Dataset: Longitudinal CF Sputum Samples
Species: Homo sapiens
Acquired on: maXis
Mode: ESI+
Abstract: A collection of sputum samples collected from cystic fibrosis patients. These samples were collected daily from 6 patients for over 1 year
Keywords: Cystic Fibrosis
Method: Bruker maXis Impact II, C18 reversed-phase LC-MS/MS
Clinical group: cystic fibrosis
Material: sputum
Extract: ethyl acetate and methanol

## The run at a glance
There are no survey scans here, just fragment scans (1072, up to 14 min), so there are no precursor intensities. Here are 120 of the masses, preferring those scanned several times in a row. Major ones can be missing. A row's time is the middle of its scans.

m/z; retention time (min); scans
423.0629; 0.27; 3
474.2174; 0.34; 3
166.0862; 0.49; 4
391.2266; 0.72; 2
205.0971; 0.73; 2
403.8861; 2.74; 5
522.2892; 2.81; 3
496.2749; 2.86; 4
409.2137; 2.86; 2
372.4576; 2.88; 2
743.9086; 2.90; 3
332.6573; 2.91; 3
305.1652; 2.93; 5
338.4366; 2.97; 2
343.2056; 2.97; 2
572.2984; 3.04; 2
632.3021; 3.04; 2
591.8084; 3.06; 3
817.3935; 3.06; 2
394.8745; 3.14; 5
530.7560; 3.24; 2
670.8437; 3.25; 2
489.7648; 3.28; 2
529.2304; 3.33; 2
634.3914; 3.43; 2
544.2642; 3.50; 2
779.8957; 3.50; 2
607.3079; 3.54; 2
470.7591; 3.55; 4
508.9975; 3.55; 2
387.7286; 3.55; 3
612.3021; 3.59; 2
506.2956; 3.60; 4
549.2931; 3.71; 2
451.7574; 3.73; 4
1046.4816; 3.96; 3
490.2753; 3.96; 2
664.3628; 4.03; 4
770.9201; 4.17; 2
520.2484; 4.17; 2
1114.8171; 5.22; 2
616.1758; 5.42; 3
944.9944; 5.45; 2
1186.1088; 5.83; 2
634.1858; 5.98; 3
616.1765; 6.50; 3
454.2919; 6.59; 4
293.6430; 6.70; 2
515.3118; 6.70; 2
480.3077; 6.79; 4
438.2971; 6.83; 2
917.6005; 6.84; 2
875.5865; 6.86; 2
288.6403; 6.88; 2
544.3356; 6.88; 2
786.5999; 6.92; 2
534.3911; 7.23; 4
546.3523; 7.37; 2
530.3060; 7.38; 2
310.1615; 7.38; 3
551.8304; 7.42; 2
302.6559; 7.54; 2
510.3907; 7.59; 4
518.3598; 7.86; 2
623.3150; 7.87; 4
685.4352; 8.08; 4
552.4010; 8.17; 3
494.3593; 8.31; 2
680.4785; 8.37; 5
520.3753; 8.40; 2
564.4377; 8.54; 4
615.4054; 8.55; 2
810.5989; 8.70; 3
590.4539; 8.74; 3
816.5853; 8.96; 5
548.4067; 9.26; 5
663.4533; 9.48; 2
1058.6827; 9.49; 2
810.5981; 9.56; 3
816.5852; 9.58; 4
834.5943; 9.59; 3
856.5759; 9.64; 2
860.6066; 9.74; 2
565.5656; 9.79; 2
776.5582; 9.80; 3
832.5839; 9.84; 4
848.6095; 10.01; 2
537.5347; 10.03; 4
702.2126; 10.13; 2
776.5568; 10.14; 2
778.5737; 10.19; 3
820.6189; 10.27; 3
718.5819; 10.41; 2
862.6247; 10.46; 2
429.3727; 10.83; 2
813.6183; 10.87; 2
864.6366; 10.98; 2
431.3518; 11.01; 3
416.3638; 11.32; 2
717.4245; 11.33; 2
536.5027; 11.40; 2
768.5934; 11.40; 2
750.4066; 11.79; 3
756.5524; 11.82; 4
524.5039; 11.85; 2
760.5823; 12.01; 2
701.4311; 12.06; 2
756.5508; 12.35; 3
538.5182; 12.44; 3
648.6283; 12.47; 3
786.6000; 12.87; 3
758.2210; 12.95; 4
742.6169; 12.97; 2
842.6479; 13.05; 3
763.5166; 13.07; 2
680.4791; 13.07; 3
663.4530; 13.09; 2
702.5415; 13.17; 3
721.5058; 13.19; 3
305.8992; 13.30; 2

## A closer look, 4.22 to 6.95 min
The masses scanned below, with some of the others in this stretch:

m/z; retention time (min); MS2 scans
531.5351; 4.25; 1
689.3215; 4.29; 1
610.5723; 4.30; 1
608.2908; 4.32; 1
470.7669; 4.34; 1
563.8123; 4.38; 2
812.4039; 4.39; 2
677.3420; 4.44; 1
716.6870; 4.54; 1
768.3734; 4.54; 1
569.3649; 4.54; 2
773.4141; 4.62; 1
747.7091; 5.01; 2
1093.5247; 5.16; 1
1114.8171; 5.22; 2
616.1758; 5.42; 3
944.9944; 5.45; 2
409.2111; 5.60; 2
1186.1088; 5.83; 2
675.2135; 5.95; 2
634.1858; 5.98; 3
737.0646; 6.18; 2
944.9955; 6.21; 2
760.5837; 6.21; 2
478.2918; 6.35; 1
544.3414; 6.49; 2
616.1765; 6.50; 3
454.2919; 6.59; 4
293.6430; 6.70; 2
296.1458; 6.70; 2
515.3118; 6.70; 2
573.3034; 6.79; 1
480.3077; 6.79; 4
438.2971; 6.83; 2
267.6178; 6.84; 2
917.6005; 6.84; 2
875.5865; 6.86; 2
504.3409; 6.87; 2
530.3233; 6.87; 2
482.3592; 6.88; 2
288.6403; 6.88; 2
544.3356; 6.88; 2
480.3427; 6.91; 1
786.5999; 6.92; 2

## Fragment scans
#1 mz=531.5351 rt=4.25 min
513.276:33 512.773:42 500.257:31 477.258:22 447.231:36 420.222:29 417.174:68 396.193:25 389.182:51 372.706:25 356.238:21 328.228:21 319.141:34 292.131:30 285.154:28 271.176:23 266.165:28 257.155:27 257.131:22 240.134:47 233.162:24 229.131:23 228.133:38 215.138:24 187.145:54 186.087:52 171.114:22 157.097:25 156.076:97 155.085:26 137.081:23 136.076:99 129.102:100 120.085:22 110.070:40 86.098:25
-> Small ions: 156.076 C6H10N3O2+, 155.085 C12H11+, 129.102 C6H13N2O+. No confident formula. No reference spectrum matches.

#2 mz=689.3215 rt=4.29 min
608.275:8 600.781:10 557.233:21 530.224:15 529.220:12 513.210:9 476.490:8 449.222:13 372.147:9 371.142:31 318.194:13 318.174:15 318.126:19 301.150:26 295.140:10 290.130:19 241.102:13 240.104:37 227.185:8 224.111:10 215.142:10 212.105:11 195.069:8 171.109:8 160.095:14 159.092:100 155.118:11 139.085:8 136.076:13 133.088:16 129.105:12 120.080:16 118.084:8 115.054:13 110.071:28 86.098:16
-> Small ions: 159.092 C10H11N2+, 155.118 C8H15N2O+, 136.076 C8H10NO+, 115.054 C9H7+. Possible markers: 159.092 (tryptophan immonium). No confident formula. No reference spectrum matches.

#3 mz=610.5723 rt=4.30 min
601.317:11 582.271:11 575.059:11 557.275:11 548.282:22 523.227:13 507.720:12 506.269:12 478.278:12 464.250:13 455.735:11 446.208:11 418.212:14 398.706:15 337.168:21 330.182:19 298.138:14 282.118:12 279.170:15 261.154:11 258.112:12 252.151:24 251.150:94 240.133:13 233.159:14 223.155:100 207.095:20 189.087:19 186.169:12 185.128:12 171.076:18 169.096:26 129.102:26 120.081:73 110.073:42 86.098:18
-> Small ions: 171.076 C7H11N2O3+, 129.102 C6H13N2O+, 120.081 C8H10N+. Possible markers: 120.081 (phenylalanine immonium). No confident formula. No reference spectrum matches.

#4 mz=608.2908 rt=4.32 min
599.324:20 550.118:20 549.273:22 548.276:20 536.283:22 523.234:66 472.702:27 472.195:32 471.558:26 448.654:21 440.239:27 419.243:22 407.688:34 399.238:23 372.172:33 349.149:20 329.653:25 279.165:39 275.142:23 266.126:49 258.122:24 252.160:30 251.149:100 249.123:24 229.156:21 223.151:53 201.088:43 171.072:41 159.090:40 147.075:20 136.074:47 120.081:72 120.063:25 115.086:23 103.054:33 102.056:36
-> Small ions: 120.081 C8H10N+, 103.054 C8H7+. Possible markers: 120.081 (phenylalanine immonium). No confident formula. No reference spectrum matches.

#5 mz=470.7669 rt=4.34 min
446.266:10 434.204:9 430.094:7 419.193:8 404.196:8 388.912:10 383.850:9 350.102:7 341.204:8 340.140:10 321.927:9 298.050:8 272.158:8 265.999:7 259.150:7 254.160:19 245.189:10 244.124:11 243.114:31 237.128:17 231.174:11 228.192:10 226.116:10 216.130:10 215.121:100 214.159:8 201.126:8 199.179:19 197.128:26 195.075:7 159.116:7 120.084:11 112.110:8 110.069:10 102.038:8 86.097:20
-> Small ions: 159.116 C12H15+, 86.097 C5H12N+. Possible markers: 86.097 (leucine or isoleucine immonium). No confident formula. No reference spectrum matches.

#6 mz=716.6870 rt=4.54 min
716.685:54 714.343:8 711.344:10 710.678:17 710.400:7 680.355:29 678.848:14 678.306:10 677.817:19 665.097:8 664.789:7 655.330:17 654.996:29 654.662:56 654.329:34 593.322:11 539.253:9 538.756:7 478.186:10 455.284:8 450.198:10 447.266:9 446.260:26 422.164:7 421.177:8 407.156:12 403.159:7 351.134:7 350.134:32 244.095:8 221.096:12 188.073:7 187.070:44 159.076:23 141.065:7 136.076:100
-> Small ions: 159.076 C6H11N2O3+, 141.065 C6H9N2O2+, 136.076 C8H10NO+. Possible markers: 136.076 (tyrosine immonium). No confident formula. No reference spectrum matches.

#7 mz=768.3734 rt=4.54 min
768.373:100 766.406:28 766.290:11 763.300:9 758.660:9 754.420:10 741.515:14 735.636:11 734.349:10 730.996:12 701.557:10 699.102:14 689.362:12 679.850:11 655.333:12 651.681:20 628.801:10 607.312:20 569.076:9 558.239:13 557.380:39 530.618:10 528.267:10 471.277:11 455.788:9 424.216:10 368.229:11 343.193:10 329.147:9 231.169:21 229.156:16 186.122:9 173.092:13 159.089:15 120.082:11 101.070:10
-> Small ions: 173.092 C7H13N2O3+, 101.070 C4H9N2O+. No confident formula. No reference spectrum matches.

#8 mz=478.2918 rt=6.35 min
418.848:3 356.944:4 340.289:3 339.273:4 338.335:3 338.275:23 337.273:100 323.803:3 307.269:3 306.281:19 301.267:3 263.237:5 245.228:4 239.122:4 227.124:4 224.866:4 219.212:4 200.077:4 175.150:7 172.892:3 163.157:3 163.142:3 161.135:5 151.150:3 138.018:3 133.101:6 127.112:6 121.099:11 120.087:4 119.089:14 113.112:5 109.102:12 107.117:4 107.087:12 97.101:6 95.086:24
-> LPE 18:2, C23H44NO7P, [M+H]+; lysophosphatidylethanolamine by its class-specific fragments. Double-bond position and branching are not determined.
Peaks: 337.273 C21H37O3+ | 263.237 C18H31O+ | 133.101 C10H13+ | 127.112 C8H15O+ | 109.102 C8H13+ | 97.101 C7H13+ | 95.086 C7H11+

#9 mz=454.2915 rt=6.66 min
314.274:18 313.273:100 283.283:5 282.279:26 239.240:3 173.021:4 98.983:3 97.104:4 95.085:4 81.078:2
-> LPE 16:0, C21H44NO7P, [M+H]+; lysophosphatidylethanolamine by its class-specific fragments. Branching and the place of the chain on the backbone are not determined.
Peaks: 313.273 C19H37O3+ | 282.279 C18H36NO+

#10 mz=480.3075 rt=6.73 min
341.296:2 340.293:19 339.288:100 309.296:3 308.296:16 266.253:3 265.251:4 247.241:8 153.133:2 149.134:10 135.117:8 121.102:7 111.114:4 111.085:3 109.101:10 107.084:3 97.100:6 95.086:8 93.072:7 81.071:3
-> [M+H]+ of LPE 18:1, C23H46NO7P (rule-based lipid annotation). Double-bond position and branching are not determined.
Peaks: 339.288 C21H39O3+ | 247.241 C18H31+ | 135.117 C10H15+ | 121.102 C9H13+ | 109.101 C8H13+ | 97.100 C7H13+ | 95.086 C7H11+

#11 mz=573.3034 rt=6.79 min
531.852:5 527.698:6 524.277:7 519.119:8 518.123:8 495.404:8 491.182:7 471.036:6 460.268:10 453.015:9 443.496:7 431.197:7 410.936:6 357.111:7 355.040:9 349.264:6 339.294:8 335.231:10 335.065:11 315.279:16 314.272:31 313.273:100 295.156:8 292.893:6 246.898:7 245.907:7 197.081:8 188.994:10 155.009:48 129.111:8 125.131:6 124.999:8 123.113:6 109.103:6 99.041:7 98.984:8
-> A weak lead: LPI 16:0, C25H49O12P, [M+H]+.
Peaks: 460.268 C23H40O9+• | 313.273 C19H37O3+ | 197.081 C10H13O4+ | 188.994 C6H6O5P+ | 124.999 C2H6O4P+ | 98.984 H4O4P+

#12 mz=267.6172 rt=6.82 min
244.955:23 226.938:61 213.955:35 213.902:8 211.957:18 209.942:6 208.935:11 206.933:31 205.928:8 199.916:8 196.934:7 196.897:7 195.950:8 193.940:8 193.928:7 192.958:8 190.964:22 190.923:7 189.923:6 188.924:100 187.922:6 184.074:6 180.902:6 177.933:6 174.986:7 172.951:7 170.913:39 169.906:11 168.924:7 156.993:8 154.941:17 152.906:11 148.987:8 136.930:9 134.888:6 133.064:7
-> Reads as inorganic or metal-containing ion.

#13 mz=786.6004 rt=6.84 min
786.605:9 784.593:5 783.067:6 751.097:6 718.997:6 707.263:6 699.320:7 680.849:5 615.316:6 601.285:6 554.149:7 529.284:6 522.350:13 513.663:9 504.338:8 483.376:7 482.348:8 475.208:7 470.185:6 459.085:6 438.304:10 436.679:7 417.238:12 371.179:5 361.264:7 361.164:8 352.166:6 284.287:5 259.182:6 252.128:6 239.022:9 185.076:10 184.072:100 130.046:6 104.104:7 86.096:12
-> Level 3: PC 36:2 | C44H84NO8P | [M+H]+. Sum composition; the individual chains are not resolved.
Peaks: 786.605 precursor | 417.238 C21H38O6P+ | 352.166 C18H27NO4P+ | 184.072 C5H15NO4P+ | 86.096 C5H12N+

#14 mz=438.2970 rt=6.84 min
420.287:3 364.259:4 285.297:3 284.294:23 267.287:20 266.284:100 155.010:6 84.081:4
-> LPE O-16:1, C21H44NO6P, [M+H]+ (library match). Belongs to ether lysophosphatidylethanolamine.
Peaks: 420.287 C21H43NO5P+ (loss of H2O) | 284.294 C18H38NO+ | 266.284 C18H36N+ | 155.010 C3H8O5P+ | 84.081 C5H10N+

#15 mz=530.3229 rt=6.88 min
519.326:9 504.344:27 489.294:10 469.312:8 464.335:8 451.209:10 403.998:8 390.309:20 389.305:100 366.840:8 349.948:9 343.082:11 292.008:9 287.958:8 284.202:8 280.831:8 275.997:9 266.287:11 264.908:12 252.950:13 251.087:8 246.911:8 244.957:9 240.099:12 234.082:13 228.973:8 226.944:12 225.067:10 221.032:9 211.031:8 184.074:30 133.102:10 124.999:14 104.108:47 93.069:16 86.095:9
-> Composition C27H49NO7P+; not identified further. Class: Glycerophospholipids.
Peaks: 389.305 C25H41O3+ | 240.099 C8H19NO5P+ | 225.067 C11H14O3P+ | 184.074 C5H15NO4P+ | 124.999 C2H6O4P+ | 104.108 C5H14NO+

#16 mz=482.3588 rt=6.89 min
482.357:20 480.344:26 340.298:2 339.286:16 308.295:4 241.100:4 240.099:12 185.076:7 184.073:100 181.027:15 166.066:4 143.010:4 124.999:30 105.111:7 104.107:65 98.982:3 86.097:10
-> [M+H]+ of C24H52NO6P. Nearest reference: LPC O-16:0; the fit is partial. Class: ether lysophosphatidylcholine.
Peaks: 482.357 precursor | 240.099 C8H19NO5P+ | 184.073 C5H15NO4P+ | 181.027 C5H10O5P+ | 124.999 C2H6O4P+ | 104.107 C5H14NO+

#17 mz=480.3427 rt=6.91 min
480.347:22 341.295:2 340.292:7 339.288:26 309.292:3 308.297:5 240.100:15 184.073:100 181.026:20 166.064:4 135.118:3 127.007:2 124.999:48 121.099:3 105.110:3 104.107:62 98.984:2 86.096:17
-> Likely formula C24H50NO6P ([M+H]+, ion C24H51NO6P+). Class: Glycerophospholipids.
Peaks: 480.347 precursor | 339.288 C21H39O3+ | 240.100 C8H19NO5P+ | 184.073 C5H15NO4P+ | 181.026 C5H10O5P+ | 124.999 C2H6O4P+ | 104.107 C5H14NO+ | 86.096 C5H12N+

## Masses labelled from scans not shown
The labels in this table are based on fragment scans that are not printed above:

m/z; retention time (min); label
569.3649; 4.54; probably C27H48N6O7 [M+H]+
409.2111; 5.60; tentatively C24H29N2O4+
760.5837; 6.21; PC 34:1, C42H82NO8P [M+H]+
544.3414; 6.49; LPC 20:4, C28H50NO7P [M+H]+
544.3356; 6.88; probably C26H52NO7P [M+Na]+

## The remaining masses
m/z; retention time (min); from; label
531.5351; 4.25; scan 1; no label
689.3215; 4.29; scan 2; no label
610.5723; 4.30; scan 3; no label
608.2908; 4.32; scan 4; no label
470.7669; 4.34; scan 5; no label
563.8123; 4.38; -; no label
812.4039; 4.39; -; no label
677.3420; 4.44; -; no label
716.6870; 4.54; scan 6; no label
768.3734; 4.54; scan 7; no label
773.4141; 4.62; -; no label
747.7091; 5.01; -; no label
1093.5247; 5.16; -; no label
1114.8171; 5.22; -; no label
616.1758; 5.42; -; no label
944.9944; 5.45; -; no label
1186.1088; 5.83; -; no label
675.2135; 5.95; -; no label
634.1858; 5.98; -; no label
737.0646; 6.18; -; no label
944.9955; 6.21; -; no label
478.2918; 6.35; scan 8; LPE 18:2, C23H44NO7P [M+H]+
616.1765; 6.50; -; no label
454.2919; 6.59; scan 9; LPE 16:0, C21H44NO7P [M+H]+
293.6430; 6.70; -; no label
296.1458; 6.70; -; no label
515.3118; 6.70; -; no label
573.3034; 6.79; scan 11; tentatively LPI 16:0, C25H49O12P [M+H]+
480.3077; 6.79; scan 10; LPE 18:1, C23H46NO7P [M+H]+
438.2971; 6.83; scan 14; putatively LPE O-16:1, C21H44NO6P [M+H]+
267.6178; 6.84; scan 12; probably an inorganic or metal-containing ion
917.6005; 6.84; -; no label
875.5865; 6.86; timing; probably [2M+H]+ of the molecule that gives 438.2971 (putatively LPE O-16:1)
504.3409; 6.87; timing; probably [M+Na]+ of the molecule that gives 482.3592 (tentatively LPC O-16:0 or an isomer)
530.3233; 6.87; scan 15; C27H49NO7P+
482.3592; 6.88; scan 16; tentatively LPC O-16:0 or an isomer, C24H52NO6P [M+H]+
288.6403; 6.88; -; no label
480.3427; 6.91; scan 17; probably C24H50NO6P [M+H]+
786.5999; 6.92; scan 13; PC 36:2, C44H84NO8P [M+H]+

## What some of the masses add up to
- At 6.83 min, 2 masses probably come from one molecule, putatively LPE O-16:1 (C21H44NO6P): 438.2971 [M+H]+ and 875.5865 [2M+H]+.
- At 6.88 min, 2 masses probably come from one molecule, tentatively LPC O-16:0 or an isomer (C24H52NO6P): 482.3592 [M+H]+ and 504.3409 [M+Na]+.